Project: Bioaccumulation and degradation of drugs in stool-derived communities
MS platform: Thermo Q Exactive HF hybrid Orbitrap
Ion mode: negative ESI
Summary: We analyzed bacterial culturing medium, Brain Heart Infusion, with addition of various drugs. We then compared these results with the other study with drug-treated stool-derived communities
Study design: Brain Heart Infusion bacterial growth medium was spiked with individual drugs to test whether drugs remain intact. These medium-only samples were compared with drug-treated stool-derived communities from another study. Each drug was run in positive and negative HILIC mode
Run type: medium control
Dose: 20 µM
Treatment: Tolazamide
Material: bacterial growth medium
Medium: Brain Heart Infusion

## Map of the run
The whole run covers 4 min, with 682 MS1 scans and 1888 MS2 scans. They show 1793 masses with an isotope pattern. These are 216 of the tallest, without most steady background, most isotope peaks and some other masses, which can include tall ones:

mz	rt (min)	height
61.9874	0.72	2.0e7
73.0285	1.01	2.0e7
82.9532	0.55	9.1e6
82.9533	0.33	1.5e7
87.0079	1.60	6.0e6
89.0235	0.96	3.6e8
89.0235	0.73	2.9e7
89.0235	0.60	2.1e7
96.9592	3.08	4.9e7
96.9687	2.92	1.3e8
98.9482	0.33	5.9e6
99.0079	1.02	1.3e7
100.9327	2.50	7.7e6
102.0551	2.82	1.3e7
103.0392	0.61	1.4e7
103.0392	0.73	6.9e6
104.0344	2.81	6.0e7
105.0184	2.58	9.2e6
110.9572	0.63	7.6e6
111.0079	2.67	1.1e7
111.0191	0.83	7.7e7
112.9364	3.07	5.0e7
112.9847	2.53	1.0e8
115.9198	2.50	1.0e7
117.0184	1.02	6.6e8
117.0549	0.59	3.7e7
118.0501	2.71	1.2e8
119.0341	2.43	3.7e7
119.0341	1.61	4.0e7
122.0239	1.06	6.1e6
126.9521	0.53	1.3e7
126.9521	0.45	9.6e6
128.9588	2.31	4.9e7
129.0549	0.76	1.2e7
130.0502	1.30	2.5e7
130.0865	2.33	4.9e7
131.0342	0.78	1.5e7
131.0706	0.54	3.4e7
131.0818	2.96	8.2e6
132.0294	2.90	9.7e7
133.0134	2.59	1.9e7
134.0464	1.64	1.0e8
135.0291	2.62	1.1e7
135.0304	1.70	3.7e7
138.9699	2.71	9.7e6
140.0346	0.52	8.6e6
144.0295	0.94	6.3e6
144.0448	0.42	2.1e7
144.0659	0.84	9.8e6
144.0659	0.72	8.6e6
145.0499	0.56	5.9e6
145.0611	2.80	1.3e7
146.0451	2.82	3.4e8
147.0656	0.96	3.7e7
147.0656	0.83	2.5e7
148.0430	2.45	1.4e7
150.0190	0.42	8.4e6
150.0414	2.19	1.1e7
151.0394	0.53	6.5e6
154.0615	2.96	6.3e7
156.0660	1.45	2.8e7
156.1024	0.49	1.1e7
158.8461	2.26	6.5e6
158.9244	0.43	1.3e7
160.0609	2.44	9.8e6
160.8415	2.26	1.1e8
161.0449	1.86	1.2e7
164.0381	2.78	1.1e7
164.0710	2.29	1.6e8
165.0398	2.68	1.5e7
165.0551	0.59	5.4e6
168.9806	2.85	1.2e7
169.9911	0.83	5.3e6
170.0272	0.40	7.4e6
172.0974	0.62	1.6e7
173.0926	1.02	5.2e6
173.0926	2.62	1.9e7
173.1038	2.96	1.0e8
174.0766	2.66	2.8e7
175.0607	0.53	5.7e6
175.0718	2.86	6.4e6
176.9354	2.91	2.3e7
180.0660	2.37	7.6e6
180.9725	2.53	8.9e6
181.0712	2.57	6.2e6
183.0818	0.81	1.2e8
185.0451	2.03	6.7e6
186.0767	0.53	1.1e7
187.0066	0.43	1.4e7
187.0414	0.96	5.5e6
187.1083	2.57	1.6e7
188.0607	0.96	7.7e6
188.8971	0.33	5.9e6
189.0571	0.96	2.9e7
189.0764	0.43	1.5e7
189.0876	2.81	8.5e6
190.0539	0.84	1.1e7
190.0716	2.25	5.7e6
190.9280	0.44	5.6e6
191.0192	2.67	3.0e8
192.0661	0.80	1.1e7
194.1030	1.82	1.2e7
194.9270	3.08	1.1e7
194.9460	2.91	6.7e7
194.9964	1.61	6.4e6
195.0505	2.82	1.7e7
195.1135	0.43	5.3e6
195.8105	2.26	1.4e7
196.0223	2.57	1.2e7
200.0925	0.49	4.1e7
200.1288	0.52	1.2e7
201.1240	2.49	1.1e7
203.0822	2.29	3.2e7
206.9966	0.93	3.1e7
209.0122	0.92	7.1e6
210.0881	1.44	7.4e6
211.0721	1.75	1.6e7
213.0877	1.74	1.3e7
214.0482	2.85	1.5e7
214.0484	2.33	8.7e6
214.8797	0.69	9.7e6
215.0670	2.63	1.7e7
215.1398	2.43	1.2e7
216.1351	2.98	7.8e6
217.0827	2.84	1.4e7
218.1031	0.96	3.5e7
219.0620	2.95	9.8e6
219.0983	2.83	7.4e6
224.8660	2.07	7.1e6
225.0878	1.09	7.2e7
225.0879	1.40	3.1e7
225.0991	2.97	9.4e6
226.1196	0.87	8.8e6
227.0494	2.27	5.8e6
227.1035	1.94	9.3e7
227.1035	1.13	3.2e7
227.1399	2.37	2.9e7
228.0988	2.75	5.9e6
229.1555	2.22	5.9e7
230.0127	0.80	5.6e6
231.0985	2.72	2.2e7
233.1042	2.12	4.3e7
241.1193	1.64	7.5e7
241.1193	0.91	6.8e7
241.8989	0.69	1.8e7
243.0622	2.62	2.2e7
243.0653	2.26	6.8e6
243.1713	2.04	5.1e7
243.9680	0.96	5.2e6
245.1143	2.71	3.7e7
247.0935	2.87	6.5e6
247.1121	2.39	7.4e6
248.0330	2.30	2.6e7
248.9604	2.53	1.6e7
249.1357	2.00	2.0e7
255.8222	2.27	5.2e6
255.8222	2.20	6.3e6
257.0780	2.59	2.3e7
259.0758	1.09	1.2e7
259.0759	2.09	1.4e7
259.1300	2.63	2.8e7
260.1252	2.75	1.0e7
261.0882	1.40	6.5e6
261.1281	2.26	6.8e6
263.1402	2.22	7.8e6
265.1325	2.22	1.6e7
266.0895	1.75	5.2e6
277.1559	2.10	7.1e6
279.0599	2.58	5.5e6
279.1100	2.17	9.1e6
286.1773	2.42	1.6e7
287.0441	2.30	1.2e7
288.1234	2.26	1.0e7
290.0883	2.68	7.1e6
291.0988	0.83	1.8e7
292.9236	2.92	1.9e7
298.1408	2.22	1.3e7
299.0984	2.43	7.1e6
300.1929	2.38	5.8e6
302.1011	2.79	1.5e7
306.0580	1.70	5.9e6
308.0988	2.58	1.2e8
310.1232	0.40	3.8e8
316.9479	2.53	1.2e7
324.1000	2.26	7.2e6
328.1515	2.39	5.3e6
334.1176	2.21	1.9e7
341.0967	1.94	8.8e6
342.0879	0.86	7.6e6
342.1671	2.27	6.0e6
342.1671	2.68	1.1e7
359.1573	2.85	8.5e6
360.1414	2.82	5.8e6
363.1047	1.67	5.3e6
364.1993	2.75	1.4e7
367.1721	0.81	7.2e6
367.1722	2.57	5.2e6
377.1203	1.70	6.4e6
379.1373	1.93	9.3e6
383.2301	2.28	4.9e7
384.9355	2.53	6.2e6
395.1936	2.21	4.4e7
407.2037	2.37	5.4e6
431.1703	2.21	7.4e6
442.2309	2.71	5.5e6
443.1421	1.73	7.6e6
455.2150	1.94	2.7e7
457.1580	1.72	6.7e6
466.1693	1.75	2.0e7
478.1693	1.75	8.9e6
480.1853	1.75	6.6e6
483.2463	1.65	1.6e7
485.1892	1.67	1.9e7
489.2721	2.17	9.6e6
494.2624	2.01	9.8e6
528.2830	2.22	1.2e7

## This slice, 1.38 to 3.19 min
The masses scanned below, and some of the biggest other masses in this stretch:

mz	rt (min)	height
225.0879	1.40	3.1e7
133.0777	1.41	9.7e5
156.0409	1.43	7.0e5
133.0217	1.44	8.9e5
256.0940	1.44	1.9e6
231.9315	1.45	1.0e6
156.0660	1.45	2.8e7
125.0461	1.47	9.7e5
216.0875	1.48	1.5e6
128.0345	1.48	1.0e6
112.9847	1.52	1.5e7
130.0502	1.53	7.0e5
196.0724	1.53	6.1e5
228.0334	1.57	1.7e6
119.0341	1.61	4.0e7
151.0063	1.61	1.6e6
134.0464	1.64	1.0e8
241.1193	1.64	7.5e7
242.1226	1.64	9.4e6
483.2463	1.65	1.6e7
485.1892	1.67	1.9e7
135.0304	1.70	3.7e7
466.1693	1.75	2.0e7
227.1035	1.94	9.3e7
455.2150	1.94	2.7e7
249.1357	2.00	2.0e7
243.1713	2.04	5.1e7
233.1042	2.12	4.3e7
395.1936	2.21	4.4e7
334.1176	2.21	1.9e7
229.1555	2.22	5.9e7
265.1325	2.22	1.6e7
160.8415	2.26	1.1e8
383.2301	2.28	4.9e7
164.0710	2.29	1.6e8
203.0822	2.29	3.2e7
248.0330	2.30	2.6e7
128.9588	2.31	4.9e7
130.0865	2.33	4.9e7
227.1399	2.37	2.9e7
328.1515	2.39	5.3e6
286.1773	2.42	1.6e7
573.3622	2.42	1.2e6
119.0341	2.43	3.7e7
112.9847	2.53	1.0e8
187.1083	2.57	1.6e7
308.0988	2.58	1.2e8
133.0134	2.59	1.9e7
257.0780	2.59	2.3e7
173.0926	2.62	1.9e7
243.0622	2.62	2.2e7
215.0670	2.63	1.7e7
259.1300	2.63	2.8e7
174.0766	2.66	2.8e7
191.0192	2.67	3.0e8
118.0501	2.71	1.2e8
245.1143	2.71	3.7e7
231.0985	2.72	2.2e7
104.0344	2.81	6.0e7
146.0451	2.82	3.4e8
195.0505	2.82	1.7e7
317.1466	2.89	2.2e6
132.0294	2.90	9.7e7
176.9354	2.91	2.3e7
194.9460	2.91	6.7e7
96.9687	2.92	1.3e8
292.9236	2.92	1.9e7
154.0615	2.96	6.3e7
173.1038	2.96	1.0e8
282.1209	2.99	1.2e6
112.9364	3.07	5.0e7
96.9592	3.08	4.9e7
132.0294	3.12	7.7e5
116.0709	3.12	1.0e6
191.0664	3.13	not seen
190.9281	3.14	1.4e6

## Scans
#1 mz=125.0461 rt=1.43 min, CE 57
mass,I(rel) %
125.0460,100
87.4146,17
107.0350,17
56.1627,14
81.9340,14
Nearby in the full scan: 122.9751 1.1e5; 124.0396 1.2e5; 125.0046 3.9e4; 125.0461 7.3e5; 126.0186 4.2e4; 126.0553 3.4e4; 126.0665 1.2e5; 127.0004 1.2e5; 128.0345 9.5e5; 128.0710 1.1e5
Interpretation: Losses from the precursor: H2O to 107.0350. Ion formula C4H5N4O-; adduct and structure open. This scan alone may not settle the call.

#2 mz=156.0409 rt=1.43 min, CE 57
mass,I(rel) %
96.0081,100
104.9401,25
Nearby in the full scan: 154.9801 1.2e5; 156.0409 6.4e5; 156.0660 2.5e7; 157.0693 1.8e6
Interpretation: Ion C5H6N3O3-, likely [M-H]- of C5H7N3O3; structure open. The spectrum may be mixed.

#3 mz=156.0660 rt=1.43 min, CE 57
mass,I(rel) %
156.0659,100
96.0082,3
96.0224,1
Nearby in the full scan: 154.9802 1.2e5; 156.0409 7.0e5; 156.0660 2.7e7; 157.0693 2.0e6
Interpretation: Ion C7H10NO3-, likely [M-H]- of C7H11NO3; structure open. This scan alone may not settle the call.

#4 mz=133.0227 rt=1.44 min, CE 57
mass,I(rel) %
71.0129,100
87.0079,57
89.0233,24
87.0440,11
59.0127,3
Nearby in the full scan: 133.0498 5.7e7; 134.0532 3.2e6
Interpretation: Not annotated. The spectrum may be mixed.

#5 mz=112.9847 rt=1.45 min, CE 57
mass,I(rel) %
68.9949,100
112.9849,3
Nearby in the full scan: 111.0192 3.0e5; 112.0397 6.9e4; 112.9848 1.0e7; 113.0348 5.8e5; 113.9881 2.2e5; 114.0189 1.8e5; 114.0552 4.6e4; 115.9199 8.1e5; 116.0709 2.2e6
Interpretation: Losses from the precursor: CO2 to 68.9949. [M-H]- of C2HF3O2, probably Trifluoroacetic acid, O=C(O)C(F)(F)F. Class: Carboxylic acids and derivatives. This scan alone may not settle the call.
Chance of each structure for C2HF3O2 [M-H]-:
Trifluoroacetic acid, O=C(O)C(F)(F)F 77%
something else 23%

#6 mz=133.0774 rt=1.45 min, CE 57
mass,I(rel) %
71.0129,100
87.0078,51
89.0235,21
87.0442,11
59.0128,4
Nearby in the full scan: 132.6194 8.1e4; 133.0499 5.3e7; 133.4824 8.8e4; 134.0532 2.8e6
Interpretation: Unknown. The spectrum may be mixed.

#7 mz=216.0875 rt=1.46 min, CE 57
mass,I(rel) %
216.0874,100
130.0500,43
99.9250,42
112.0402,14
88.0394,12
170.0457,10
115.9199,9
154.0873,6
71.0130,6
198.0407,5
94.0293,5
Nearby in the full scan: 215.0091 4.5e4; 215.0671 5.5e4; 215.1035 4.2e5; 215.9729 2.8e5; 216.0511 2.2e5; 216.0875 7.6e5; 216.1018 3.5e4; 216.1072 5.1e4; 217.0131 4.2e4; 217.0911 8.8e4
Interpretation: Losses from the precursor: C2H6O to 170.0457. Tentative composition C9H14NO5-.

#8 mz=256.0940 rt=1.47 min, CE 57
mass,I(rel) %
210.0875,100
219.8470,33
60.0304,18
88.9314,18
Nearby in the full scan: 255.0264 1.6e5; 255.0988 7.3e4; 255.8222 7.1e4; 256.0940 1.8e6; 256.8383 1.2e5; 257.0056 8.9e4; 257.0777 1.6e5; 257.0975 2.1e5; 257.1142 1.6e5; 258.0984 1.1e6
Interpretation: Losses from the precursor: CH2O2 to 210.0875. Tentative composition C10H14N3O5-.

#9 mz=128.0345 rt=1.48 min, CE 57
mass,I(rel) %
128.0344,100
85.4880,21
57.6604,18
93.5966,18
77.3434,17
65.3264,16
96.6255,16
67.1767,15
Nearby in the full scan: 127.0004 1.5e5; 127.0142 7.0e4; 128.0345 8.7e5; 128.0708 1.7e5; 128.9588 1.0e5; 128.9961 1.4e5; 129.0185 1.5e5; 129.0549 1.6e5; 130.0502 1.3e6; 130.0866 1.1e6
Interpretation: Ion formula C5H6NO3-; adduct and structure open. This scan alone may not settle the call. Some main peaks are unassigned, so the spectrum may be mixed.

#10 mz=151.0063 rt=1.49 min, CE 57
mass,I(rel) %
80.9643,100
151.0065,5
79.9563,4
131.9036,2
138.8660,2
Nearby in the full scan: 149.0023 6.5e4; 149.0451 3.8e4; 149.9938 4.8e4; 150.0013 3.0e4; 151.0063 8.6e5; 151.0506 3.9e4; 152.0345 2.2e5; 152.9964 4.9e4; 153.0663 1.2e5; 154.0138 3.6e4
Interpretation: Ion C4H7O4S-, likely [M-H]- of C4H8O4S; structure open.
Chance of each structure for C4H8O4S [M-H]-:
3-oxobutane-1-sulfonic acid, CC(=O)CCS(=O)(=O)O 10%
C=C(CO)CS(=O)(=O)O (in silico) 7%
1-hydroxybut-2-ene-2-sulfonic acid, CC=C(CO)S(=O)(=O)O (in silico) 3%
something else 80%

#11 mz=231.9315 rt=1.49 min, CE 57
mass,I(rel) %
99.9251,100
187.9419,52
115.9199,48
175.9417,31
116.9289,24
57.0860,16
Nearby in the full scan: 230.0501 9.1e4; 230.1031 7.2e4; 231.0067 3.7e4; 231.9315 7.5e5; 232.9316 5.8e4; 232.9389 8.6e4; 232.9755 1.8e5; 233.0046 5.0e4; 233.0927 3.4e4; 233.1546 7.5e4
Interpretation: Reads as inorganic or metal-containing ion.

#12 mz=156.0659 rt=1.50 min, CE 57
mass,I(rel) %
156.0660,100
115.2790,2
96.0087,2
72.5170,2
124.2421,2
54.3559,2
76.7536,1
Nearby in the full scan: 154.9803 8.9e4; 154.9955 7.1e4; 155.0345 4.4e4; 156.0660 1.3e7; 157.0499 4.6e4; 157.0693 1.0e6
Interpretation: Ion formula C7H10NO3-; adduct and structure open. This scan alone may not settle the call.

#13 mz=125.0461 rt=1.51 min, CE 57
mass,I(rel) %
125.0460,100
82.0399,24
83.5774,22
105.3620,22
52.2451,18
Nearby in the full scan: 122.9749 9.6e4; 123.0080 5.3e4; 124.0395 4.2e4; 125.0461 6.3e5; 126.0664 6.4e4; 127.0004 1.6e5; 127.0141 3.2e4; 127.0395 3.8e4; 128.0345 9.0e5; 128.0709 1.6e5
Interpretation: Losses from the precursor: HNCO to 82.0399. Ion formula C4H5N4O-; adduct and structure open. This scan alone may not settle the call.

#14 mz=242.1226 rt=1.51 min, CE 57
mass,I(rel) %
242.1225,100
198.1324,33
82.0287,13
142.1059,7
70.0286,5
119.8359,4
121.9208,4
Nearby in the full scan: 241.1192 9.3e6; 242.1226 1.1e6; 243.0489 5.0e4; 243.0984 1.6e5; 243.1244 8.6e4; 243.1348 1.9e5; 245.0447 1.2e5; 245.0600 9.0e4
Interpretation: Losses from the precursor: CO2 to 198.1324. Ion formula C11H17N2O4-; adduct and structure open. The selected precursor is its M+1 isotope peak.

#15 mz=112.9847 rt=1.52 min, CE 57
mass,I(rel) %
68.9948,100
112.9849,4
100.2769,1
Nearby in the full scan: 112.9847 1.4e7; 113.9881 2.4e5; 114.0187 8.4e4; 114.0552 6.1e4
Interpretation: Losses from the precursor: CO2 to 68.9948. [M-H]- of C2HF3O2, probably Trifluoroacetic acid, O=C(O)C(F)(F)F. This scan alone may not settle the call.
Chance of each structure for C2HF3O2 [M-H]-:
Trifluoroacetic acid, O=C(O)C(F)(F)F 77%
something else 23%

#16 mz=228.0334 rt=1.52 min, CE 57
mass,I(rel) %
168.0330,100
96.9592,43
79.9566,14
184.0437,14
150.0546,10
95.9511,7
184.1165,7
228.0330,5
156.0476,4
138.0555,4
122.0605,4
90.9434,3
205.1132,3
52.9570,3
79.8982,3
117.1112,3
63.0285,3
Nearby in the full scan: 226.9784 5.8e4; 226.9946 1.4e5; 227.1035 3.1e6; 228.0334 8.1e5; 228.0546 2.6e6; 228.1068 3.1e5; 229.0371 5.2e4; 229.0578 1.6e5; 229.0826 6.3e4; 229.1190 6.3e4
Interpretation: Ion formula C9H10NO4S-; adduct and structure open. This scan alone may not settle the call. The spectrum may be mixed.

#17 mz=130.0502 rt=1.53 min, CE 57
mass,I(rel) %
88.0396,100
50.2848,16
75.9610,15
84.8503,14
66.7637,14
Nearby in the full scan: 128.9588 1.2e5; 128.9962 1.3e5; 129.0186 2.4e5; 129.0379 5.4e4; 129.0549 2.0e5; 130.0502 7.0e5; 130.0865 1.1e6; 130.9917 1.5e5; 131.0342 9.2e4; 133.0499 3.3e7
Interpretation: Losses from the precursor: C2H2O to 88.0396. Ion C5H8NO3-, likely [M-H]- of C5H9NO3; structure open. This scan alone may not settle the call. The spectrum may be mixed.
Chance of each structure for C5H9NO3 [M-H]-:
N-acetylalanine, CC(=O)NC(C)C(=O)O 37%
2-(1-hydroxyethenylamino)propanoic acid, C=C(O)NC(C)C(=O)O 13%
N-Acetyl-beta-alanine, CC(=O)NCCC(=O)O 9%
something else 41%

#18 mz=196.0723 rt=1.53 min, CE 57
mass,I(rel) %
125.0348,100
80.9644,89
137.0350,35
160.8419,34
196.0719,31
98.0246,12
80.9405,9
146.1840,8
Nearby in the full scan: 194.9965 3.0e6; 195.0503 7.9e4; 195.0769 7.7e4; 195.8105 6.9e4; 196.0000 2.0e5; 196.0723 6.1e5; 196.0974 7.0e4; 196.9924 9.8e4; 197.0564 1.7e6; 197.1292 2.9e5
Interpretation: Ion C8H10N3O3-, likely [M-H]- of C8H11N3O3; structure open.

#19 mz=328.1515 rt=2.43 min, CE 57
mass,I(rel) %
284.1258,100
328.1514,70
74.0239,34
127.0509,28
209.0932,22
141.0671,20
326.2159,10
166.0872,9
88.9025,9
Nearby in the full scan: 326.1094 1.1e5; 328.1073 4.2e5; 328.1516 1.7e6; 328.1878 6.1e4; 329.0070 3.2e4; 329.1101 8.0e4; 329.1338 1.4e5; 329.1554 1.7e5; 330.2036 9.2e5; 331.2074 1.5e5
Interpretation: Ion C14H22N3O6-, likely [M-H]- of C14H23N3O6; structure open.
Chance of each structure for C14H23N3O6 [M-H]-:
CC(C)C(NC(=O)C1CCC(=O)N1)C(=O)NC(C(=O)O)C(C)O (in silico) 16%
something else 84%

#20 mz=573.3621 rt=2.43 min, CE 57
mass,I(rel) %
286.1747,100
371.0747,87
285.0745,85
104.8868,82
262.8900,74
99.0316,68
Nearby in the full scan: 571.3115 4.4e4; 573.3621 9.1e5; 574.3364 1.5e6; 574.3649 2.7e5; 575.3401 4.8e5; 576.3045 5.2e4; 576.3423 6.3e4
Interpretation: Ion C26H49N6O8-, likely [2M-H]- of C13H25N3O4; structure open. This ion alone may not settle the call.

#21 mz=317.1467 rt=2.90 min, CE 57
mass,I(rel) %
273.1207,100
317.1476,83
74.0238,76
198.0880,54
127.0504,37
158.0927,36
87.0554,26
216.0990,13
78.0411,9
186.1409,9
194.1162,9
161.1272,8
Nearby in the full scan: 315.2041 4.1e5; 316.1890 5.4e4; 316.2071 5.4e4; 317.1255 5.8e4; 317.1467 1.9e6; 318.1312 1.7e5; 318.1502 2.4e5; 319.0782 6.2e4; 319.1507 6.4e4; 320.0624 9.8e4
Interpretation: Ion C12H21N4O6-, likely [M-H]- of C12H22N4O6; structure open.
Chance of each structure for C12H22N4O6 [M-H]-:
Ala-Gln-Thr, CC(N)C(=O)NC(CCC(N)=O)C(=O)NC(C(=O)O)C(C)O 7%
Gln-Ala-Thr, CC(NC(=O)C(N)CCC(N)=O)C(=O)NC(C(=O)O)C(C)O 3%
something else 90%

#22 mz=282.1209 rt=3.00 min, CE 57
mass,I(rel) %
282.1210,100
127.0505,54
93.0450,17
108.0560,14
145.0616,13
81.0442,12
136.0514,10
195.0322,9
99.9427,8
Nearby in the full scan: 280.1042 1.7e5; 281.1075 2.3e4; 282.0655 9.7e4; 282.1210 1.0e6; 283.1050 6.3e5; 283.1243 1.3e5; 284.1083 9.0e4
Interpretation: Ion C11H16N5O4-, likely [M-H]- of C11H17N5O4; structure open.
Chance of each structure for C11H17N5O4 [M-H]-:
Histidylglutamine, NC(=O)CCC(NC(=O)C(N)Cc1c[nH]cn1)C(=O)O 12%
glutaminylhistidine, NC(=O)CCC(N)C(=O)NC(Cc1cnc[nH]1)C(=O)O 3%
something else 85%

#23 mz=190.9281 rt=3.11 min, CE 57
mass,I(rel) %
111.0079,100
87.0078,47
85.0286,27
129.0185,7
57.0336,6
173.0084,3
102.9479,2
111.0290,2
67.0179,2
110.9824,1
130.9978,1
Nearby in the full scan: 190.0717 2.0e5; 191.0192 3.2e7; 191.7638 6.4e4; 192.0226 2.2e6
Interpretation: Reads as inorganic or metal-containing ion. This scan alone may not settle the call. The spectrum may be mixed.

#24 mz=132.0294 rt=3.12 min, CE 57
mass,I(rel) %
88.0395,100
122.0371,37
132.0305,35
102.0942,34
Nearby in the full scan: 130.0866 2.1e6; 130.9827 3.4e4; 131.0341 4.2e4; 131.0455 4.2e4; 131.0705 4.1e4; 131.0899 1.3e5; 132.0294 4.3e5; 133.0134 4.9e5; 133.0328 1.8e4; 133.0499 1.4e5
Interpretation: Losses from the precursor: CO2 to 88.0395. Ion C4H6NO4-, likely [M-H]- of C4H7NO4; structure open.
Chance of each structure for C4H7NO4 [M-H]-:
Aspartic acid, NC(CC(=O)O)C(=O)O 36%
Iminodiacetic acid, O=C(O)CNCC(=O)O 4%
something else 60%

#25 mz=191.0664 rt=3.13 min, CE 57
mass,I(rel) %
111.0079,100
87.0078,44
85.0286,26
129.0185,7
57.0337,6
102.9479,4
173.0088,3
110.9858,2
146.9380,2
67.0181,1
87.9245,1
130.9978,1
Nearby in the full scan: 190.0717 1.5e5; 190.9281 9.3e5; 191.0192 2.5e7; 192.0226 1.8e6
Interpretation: Tentative composition C6H11N2O5-. The spectrum may be mixed.

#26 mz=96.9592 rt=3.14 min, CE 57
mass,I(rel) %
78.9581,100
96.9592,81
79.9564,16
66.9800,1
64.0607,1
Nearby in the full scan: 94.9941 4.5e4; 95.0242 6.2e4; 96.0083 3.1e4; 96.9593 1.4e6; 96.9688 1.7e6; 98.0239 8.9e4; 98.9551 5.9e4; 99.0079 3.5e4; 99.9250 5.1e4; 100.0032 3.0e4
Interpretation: Reads as inorganic or metal-containing ion. The spectrum may be mixed.

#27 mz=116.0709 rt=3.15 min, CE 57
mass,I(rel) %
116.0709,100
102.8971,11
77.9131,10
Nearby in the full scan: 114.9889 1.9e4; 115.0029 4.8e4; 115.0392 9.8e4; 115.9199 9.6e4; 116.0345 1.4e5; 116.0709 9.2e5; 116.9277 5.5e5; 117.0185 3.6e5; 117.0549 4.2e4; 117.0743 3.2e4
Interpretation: Tentative composition C5H10NO2-. This scan alone may not settle the call.

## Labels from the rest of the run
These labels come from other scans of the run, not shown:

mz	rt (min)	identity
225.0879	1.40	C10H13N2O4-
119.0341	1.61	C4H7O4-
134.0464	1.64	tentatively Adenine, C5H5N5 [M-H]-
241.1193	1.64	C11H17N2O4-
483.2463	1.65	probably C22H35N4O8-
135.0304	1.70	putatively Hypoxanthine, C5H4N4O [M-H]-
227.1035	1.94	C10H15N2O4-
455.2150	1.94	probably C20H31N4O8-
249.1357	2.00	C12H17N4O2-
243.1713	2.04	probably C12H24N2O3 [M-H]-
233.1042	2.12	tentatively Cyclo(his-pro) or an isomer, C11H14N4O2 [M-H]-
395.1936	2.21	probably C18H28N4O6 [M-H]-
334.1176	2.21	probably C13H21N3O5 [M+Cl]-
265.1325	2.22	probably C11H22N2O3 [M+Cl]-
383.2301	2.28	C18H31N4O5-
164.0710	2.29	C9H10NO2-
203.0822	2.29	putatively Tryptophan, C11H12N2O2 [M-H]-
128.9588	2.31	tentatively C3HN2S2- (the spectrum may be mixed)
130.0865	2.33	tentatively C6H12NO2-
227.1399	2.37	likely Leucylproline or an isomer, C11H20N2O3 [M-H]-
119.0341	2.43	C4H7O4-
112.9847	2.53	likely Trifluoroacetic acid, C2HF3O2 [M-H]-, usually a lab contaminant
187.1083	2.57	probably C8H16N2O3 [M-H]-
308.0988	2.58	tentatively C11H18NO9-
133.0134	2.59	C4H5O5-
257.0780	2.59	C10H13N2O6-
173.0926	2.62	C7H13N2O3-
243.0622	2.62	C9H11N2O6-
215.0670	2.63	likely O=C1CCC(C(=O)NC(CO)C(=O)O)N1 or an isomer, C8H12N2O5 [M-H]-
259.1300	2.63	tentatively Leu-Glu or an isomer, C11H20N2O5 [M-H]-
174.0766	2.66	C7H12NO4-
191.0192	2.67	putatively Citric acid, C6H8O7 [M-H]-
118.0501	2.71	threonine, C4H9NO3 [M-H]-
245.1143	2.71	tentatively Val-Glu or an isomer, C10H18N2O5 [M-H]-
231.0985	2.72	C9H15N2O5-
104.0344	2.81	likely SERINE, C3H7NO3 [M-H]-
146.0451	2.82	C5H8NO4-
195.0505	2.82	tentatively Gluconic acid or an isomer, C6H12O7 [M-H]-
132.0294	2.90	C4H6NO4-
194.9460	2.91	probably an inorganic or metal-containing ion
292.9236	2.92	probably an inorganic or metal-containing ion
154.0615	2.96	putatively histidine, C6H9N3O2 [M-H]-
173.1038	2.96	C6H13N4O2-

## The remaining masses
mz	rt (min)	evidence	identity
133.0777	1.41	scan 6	unknown
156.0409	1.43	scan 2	probably C5H7N3O3 [M-H]- (the spectrum may be mixed)
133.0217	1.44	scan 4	unknown
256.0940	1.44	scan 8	tentatively C10H14N3O5-
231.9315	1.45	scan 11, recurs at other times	probably an inorganic or metal-containing ion (perhaps background, or a peak's tail)
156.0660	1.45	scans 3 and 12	probably C7H11NO3 [M-H]-
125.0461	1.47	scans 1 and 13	probably C4H5N4O-
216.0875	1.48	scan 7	tentatively C9H14NO5-
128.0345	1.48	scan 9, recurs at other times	probably C5H6NO3- (the spectrum may be mixed) (perhaps background, or a peak's tail)
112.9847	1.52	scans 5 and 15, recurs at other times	likely Trifluoroacetic acid, C2HF3O2 [M-H]-, usually a lab contaminant (perhaps background, or a peak's tail)
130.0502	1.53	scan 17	probably C5H9NO3 [M-H]- (the spectrum may be mixed)
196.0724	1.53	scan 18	probably C8H11N3O3 [M-H]-
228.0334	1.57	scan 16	probably C9H10NO4S- (the spectrum may be mixed)
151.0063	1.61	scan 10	probably C4H8O4S [M-H]-
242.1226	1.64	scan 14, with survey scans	probably an isotope peak of 241.1193
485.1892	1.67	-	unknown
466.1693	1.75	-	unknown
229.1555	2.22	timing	probably [M-H]- of the molecule that gives 265.1325 (C11H22N2O3)
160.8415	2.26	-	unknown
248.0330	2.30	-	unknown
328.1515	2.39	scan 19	probably C14H23N3O6 [M-H]-
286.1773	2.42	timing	probably [M-H]- of the molecule that gives 573.3622 (C13H25N3O4)
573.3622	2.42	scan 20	probably C13H25N3O4 [2M-H]-
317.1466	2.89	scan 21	probably C12H22N4O6 [M-H]-
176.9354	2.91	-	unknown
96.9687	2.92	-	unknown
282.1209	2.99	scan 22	probably C11H17N5O4 [M-H]-
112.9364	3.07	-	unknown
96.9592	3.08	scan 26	probably an inorganic or metal-containing ion
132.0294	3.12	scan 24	probably C4H7NO4 [M-H]-
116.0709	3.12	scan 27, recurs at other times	tentatively C5H10NO2- (perhaps background, or a peak's tail)
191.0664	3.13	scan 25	tentatively C6H11N2O5- (the spectrum may be mixed) (not in the survey scan, so doubtful)
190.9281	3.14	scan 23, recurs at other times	probably an inorganic or metal-containing ion (perhaps background, or a peak's tail)

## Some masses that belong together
- At 2.22 min, 2 masses probably come from one molecule, C11H22N2O3: 265.1325 [M+Cl]- and 229.1555 [M-H]-.
- At 2.42 min, 2 masses probably come from one molecule, C13H25N3O4: 573.3622 [2M-H]- and 286.1773 [M-H]-.